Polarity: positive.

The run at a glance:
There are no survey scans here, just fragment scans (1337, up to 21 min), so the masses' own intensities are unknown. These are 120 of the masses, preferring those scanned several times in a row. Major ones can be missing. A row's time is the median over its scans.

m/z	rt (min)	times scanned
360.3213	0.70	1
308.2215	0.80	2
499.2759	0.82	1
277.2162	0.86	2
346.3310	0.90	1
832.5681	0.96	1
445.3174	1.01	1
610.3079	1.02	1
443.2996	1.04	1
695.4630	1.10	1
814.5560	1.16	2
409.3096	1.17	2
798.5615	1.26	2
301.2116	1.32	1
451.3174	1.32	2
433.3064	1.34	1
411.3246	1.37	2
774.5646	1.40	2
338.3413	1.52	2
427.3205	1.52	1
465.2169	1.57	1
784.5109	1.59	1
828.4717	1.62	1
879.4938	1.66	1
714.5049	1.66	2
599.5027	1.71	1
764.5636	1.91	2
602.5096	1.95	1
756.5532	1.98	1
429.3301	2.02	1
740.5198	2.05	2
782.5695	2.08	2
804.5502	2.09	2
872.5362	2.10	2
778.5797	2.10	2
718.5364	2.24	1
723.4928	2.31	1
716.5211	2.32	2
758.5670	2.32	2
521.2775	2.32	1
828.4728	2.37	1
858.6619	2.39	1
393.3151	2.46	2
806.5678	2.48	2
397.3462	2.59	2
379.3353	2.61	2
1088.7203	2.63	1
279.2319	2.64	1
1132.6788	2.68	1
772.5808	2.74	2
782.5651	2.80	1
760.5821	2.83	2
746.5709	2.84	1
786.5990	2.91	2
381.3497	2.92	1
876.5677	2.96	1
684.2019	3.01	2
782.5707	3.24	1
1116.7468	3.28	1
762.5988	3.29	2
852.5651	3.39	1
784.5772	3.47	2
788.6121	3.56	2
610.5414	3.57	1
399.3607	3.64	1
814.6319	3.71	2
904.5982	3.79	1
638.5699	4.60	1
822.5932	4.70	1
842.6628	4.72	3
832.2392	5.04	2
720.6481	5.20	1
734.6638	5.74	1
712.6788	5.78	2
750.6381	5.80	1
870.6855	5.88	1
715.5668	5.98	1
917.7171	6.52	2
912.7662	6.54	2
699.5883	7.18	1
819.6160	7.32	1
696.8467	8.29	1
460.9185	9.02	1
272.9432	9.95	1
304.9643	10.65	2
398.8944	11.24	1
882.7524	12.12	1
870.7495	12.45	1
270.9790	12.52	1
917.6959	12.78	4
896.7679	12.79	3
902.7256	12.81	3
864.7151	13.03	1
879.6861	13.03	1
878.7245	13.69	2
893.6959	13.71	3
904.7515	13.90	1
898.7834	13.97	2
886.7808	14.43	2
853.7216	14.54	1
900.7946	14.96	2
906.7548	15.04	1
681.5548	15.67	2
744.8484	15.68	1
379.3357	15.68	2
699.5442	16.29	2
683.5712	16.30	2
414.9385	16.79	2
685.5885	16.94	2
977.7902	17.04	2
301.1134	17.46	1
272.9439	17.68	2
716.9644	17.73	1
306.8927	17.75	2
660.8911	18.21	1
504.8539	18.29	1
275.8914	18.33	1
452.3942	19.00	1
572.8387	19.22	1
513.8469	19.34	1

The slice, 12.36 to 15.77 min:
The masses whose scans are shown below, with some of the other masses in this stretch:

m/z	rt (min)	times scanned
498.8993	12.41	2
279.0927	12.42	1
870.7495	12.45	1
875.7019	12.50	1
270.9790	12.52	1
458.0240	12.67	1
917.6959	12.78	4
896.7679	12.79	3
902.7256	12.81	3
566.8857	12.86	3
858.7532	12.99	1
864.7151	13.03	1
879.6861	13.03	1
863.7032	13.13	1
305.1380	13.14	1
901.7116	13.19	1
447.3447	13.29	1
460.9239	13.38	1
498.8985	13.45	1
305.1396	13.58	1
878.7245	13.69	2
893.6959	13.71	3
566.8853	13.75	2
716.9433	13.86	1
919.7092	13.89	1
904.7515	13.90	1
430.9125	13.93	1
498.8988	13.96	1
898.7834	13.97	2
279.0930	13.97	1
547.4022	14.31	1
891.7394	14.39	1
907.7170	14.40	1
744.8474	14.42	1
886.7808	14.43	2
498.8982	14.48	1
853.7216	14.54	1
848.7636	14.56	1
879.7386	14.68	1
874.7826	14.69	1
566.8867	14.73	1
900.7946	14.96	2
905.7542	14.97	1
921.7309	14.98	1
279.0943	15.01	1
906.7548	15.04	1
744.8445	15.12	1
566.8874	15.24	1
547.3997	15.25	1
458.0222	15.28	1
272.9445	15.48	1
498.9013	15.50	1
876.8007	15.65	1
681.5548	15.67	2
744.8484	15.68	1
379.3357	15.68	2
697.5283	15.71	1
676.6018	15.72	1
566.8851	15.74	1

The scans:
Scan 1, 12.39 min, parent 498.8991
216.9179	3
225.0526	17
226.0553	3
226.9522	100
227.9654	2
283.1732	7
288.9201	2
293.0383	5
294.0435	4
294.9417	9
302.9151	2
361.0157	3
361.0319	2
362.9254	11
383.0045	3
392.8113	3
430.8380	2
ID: Likely salt cluster ion.

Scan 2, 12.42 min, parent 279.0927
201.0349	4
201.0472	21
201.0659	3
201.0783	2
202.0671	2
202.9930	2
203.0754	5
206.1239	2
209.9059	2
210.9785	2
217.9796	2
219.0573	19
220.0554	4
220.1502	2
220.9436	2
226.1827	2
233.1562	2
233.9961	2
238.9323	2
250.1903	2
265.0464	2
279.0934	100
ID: Best ion formula, uncertain: C18H16OP+. A better scan would help confirm this.

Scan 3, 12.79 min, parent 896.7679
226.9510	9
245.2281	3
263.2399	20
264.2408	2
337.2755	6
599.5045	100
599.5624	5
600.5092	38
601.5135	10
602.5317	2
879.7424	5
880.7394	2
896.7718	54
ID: Level 3: C57H98O6 | [M+NH4]+ | TG 54:6 or isomer.
Annotated peaks:
- 245.2281: C18H29+
- 263.2399: C18H31O+
- 337.2755: C21H37O3+
- 599.5045: C39H67O4+
- 879.7424: C57H99O6+ (loss of NH3)
- 896.7718: precursor

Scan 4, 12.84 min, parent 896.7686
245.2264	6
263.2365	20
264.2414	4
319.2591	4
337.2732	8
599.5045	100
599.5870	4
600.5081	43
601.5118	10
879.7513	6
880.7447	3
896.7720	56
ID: [M+NH4]+ of C57H98O6. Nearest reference: TG 54:6; the fit is partial. Sum composition; the individual chains are not resolved.
Annotated peaks:
- 245.2264: C18H29+
- 263.2365: C18H31O+
- 337.2732: C21H37O3+
- 599.5045: C39H67O4+
- 880.7447: C56H98NO6+ (loss of CH4)
- 896.7720: precursor

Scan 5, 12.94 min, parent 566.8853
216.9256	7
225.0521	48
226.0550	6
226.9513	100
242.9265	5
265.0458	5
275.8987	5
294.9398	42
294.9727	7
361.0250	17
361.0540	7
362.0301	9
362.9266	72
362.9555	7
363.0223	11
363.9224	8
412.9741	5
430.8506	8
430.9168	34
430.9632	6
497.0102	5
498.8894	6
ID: Likely salt cluster ion.

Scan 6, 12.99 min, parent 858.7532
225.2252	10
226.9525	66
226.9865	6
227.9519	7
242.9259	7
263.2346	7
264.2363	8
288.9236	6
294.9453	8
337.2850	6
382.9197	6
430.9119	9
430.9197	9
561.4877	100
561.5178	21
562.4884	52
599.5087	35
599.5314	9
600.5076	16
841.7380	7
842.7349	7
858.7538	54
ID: Best ion formula, uncertain: C54H100NO6+.
Annotated peaks:
- 263.2346: C18H31O+
- 561.4877: C36H65O4+
- 562.4884: C35H64NO4+
- 599.5087: C39H67O4+
- 599.5314: C36H71O6+
- 841.7380: C54H97O6+ (loss of NH3)
- 858.7538: precursor

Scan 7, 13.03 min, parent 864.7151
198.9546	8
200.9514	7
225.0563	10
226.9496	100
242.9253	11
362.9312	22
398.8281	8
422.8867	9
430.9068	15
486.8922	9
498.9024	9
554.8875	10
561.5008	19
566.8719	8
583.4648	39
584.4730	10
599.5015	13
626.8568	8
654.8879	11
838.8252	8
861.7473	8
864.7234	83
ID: Best ion formula, uncertain: C55H94NO6+.

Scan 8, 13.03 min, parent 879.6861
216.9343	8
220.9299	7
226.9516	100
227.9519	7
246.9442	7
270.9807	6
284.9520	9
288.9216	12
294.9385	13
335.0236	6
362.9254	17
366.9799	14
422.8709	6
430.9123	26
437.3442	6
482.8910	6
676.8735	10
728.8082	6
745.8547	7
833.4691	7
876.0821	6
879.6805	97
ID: Best ion formula, uncertain: C54H96KO6+. Another ion of the same compound would help confirm this. Much of the strong signal is not assigned to this ion.

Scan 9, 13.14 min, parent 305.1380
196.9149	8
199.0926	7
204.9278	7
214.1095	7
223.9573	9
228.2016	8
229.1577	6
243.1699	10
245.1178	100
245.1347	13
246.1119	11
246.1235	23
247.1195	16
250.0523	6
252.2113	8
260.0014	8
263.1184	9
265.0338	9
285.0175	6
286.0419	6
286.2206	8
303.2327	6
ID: Best ion formula, uncertain: C15H22NaO5+.
Annotated peaks:
- 199.0926: C8H16NaO4+

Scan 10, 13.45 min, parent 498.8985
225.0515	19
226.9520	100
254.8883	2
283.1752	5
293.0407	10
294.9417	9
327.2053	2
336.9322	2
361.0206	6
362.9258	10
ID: Likely salt cluster ion.

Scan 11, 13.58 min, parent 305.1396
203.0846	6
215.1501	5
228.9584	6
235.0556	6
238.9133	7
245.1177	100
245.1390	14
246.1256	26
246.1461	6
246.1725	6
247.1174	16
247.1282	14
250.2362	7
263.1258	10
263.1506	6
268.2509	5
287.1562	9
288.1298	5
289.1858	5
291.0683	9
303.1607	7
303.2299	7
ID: Mass differences fit C2H2O to 263.1258, C2H4O2 to 245.1177. No confident formula. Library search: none.

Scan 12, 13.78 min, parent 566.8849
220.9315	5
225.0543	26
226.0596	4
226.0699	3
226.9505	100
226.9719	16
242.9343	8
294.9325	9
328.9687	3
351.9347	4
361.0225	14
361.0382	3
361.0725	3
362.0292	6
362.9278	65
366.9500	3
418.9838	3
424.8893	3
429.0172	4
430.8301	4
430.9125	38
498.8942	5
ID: Likely salt cluster ion.

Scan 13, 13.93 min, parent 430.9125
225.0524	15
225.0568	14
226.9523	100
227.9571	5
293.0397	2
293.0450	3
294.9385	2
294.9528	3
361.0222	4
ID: Likely salt cluster ion.

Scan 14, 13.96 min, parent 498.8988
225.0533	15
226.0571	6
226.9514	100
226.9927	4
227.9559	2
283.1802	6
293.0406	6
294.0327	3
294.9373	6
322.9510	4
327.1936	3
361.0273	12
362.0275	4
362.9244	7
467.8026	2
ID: Likely salt cluster ion.

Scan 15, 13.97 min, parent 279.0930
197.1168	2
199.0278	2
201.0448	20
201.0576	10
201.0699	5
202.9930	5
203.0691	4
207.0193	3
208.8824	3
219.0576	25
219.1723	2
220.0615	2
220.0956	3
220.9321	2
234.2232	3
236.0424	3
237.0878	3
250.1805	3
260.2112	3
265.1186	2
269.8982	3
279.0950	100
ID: Mass differences fit C6H6 to 201.0448. Formula candidates: C12H15N4O2S+ 0.16. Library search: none.

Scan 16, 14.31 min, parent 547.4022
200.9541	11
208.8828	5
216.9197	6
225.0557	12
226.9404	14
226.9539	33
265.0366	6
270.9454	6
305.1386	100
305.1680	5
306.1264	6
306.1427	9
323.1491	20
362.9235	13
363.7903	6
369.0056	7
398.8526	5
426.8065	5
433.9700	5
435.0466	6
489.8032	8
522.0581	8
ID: Best ion formula, uncertain: C33H55O6+.
Annotated peaks:
- 225.0557: C14H9O3+
- 305.1386: C17H21O5+
- 323.1491: C17H23O6+
Possible structures for C33H54O6 [M+H]+ (probability):
- 0.43 Tris(2-ethylhexyl)trimellitate, CCCCC(CC)COC(=O)c1ccc(C(=O)OCC(CC)CCCC)c(C(=O)OCC(CC)CCCC)c1
- 0.16 trioctyl benzene-1,2,4-tricarboxylate, CCCCCCCCOC(=O)c1ccc(C(=O)OCCCCCCCC)c(C(=O)OCCCCCCCC)c1
- 0.04 trioctan-2-yl benzene-1,2,4-tricarboxylate, CCCCCCC(C)OC(=O)c1ccc(C(=O)OC(C)CCCCCC)c(C(=O)OC(C)CCCCCC)c1
- 0.03 tris(6-methylheptyl) benzene-1,2,4-tricarboxylate, CC(C)CCCCCOC(=O)c1ccc(C(=O)OCCCCCC(C)C)c(C(=O)OCCCCCC(C)C)c1
- 0.34 something else

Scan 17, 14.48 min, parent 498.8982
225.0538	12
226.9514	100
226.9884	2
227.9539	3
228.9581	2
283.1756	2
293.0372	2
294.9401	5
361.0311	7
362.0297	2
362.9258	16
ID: Likely salt cluster ion.

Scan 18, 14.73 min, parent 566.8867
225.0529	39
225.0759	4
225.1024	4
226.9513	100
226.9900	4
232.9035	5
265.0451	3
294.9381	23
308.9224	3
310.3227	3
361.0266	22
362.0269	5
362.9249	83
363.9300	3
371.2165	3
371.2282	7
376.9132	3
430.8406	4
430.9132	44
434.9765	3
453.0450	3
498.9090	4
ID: Likely salt cluster ion.

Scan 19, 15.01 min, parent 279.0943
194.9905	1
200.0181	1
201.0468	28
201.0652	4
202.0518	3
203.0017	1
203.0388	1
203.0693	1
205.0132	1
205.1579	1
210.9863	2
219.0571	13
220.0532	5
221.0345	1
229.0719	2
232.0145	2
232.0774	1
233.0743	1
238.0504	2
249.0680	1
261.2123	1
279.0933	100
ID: Likely Triphenylphosphine oxide, O=P(c1ccccc1)(c1ccccc1)c1ccccc1 (C18H15OP, [M+H]+).
Annotated peaks:
- 201.0468: C12H10OP+ (loss of C6H6)
- 279.0933: precursor
Possible structures for C18H15OP [M+H]+ (probability):
- 0.71 Triphenylphosphine oxide, O=P(c1ccccc1)(c1ccccc1)c1ccccc1
- 0.29 something else

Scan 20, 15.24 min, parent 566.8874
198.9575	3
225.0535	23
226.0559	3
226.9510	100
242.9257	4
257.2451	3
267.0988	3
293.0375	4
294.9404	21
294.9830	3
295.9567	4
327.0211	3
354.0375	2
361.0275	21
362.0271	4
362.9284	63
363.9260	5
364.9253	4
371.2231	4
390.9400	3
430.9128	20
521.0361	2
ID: Likely salt cluster ion.

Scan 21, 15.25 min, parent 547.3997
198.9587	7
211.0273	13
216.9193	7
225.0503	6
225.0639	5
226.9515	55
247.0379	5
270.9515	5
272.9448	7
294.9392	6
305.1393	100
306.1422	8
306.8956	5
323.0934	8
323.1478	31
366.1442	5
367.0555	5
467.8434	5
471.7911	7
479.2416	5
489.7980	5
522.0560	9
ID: Best ion formula, uncertain: C33H55O6+.
Annotated peaks:
- 305.1393: C17H21O5+
- 323.1478: C17H23O6+
Possible structures for C33H54O6 [M+H]+ (probability):
- 0.43 Tris(2-ethylhexyl)trimellitate, CCCCC(CC)COC(=O)c1ccc(C(=O)OCC(CC)CCCC)c(C(=O)OCC(CC)CCCC)c1
- 0.06 trioctyl benzene-1,2,4-tricarboxylate, CCCCCCCCOC(=O)c1ccc(C(=O)OCCCCCCCC)c(C(=O)OCCCCCCCC)c1
- 0.51 something else

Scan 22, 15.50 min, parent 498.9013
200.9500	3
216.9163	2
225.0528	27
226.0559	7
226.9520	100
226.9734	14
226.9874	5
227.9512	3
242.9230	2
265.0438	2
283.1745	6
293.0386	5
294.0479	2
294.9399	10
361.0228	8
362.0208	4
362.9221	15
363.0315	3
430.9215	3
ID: Likely salt cluster ion.

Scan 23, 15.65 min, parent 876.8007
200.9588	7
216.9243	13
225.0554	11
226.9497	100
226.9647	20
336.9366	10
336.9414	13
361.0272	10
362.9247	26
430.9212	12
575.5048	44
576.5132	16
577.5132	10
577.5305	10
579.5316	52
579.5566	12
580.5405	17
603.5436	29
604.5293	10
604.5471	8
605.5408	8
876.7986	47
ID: Best ion formula, uncertain: C55H106NO6+.

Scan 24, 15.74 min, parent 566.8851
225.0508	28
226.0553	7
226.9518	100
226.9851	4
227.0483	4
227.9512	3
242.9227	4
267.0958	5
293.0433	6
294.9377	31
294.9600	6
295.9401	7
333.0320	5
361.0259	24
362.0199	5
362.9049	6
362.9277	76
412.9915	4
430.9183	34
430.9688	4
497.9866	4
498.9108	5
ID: Likely salt cluster ion.

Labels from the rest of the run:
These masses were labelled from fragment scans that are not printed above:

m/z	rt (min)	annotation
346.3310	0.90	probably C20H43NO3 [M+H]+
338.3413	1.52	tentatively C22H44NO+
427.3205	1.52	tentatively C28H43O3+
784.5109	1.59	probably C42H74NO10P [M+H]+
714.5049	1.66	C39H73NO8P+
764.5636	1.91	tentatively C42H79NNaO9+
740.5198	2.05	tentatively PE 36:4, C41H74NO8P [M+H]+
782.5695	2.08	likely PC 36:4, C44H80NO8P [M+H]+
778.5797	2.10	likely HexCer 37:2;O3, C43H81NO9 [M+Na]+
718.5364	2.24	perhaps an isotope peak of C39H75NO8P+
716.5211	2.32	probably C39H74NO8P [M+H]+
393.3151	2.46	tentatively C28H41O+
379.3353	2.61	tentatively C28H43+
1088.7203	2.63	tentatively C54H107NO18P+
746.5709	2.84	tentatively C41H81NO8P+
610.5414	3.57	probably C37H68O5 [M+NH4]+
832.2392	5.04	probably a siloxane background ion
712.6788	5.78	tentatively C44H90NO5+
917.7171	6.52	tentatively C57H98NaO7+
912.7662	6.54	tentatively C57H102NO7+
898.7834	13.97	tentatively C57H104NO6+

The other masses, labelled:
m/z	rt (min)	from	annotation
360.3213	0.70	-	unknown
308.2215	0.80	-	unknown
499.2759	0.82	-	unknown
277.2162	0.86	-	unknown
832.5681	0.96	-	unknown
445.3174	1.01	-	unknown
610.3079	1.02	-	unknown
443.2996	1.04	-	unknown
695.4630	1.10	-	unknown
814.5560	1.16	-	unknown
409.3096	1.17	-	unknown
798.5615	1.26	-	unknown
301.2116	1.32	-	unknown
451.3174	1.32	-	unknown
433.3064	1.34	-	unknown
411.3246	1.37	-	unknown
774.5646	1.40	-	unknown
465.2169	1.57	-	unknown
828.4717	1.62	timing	probably [M+2Na-H]+ of the molecule that gives 784.5109 (C42H74NO10P)
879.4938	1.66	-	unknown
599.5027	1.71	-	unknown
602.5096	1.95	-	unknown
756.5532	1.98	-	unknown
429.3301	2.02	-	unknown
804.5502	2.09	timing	probably [M+Na]+ of the molecule that gives 782.5695 (likely PC 36:4)
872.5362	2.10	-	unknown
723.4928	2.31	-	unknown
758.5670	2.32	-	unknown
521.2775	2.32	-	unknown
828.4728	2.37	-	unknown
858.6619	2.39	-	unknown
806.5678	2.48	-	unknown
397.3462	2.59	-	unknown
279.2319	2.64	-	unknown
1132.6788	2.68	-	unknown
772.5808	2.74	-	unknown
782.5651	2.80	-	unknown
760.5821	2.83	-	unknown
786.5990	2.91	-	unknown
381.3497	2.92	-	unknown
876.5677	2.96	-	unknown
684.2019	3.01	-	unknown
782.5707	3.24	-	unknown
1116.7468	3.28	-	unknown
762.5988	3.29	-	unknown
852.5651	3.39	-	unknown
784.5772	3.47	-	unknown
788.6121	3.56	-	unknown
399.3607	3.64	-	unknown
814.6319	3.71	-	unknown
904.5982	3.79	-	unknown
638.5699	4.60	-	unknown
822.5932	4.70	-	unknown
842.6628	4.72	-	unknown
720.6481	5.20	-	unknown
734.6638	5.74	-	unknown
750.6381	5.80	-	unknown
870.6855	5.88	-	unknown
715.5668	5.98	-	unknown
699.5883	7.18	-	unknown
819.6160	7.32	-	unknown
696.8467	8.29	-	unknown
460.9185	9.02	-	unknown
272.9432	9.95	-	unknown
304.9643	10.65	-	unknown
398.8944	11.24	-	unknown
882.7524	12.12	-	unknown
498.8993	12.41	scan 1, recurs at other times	probably a salt cluster ion (perhaps background, or a peak's tail)
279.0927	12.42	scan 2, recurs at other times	tentatively C18H16OP+ (perhaps background, or a peak's tail)
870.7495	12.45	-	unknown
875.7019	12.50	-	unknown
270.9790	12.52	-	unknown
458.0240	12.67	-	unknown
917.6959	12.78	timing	probably [M+K]+ of the molecule that gives 896.7679 (tentatively TG 54:6 or an isomer)
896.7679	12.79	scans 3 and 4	tentatively TG 54:6 or an isomer, C57H98O6 [M+NH4]+
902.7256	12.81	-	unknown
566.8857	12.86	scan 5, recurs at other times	probably a salt cluster ion (perhaps background, or a peak's tail)
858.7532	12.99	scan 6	tentatively C54H100NO6+
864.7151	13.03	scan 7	tentatively C55H94NO6+
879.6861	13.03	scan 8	tentatively C54H96KO6+ (the spectrum may be mixed)
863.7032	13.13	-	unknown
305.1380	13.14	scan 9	tentatively C15H22NaO5+
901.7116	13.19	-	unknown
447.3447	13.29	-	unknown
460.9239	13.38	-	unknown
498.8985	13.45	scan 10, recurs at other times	probably a salt cluster ion (perhaps background, or a peak's tail)
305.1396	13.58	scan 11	unknown
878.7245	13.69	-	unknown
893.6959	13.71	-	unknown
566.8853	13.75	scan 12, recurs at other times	probably a salt cluster ion (perhaps background, or a peak's tail)
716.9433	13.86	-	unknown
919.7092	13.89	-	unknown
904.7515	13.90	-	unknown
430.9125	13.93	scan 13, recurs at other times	probably a salt cluster ion (perhaps background, or a peak's tail)
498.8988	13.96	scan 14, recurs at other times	probably a salt cluster ion (perhaps background, or a peak's tail)
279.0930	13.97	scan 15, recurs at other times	unknown (perhaps background, or a peak's tail)
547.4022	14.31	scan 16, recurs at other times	tentatively C33H55O6+ (perhaps background, or a peak's tail)
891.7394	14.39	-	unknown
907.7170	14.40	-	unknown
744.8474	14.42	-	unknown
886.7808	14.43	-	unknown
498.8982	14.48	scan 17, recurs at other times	probably a salt cluster ion (perhaps background, or a peak's tail)
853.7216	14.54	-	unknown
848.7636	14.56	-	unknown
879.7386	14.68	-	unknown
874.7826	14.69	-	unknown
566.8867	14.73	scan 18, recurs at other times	probably a salt cluster ion (perhaps background, or a peak's tail)
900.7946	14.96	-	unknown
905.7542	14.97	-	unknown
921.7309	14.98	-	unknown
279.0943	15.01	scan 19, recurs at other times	likely Triphenylphosphine oxide, C18H15OP [M+H]+, usually a lab contaminant (perhaps background, or a peak's tail)
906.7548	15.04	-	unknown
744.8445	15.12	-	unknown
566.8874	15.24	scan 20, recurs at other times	probably a salt cluster ion (perhaps background, or a peak's tail)
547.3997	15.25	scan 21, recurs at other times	tentatively C33H55O6+ (perhaps background, or a peak's tail)
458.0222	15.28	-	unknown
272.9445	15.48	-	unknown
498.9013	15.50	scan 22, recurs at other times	probably a salt cluster ion (perhaps background, or a peak's tail)
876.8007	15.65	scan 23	tentatively C55H106NO6+
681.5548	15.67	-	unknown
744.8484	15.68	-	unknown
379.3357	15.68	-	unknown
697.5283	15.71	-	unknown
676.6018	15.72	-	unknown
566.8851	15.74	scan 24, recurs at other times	probably a salt cluster ion (perhaps background, or a peak's tail)
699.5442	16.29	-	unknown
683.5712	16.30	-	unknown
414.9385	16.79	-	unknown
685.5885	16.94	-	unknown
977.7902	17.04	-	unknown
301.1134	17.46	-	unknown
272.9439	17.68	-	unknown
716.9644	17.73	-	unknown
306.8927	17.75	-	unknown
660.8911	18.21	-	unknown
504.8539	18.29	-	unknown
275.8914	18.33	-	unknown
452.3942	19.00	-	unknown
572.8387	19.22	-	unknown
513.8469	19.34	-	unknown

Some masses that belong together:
- At 1.59 min, 2 masses probably come from one molecule, C42H74NO10P: 784.5109 [M+H]+ and 828.4717 [M+2Na-H]+.
- At 2.08 min, 2 masses probably come from one molecule, likely PC 36:4 (C44H80NO8P): 782.5695 [M+H]+ and 804.5502 [M+Na]+.
- At 12.79 min, 2 masses probably come from one molecule, tentatively TG 54:6 or an isomer (C57H98O6): 896.7679 [M+NH4]+ and 917.6959 [M+K]+.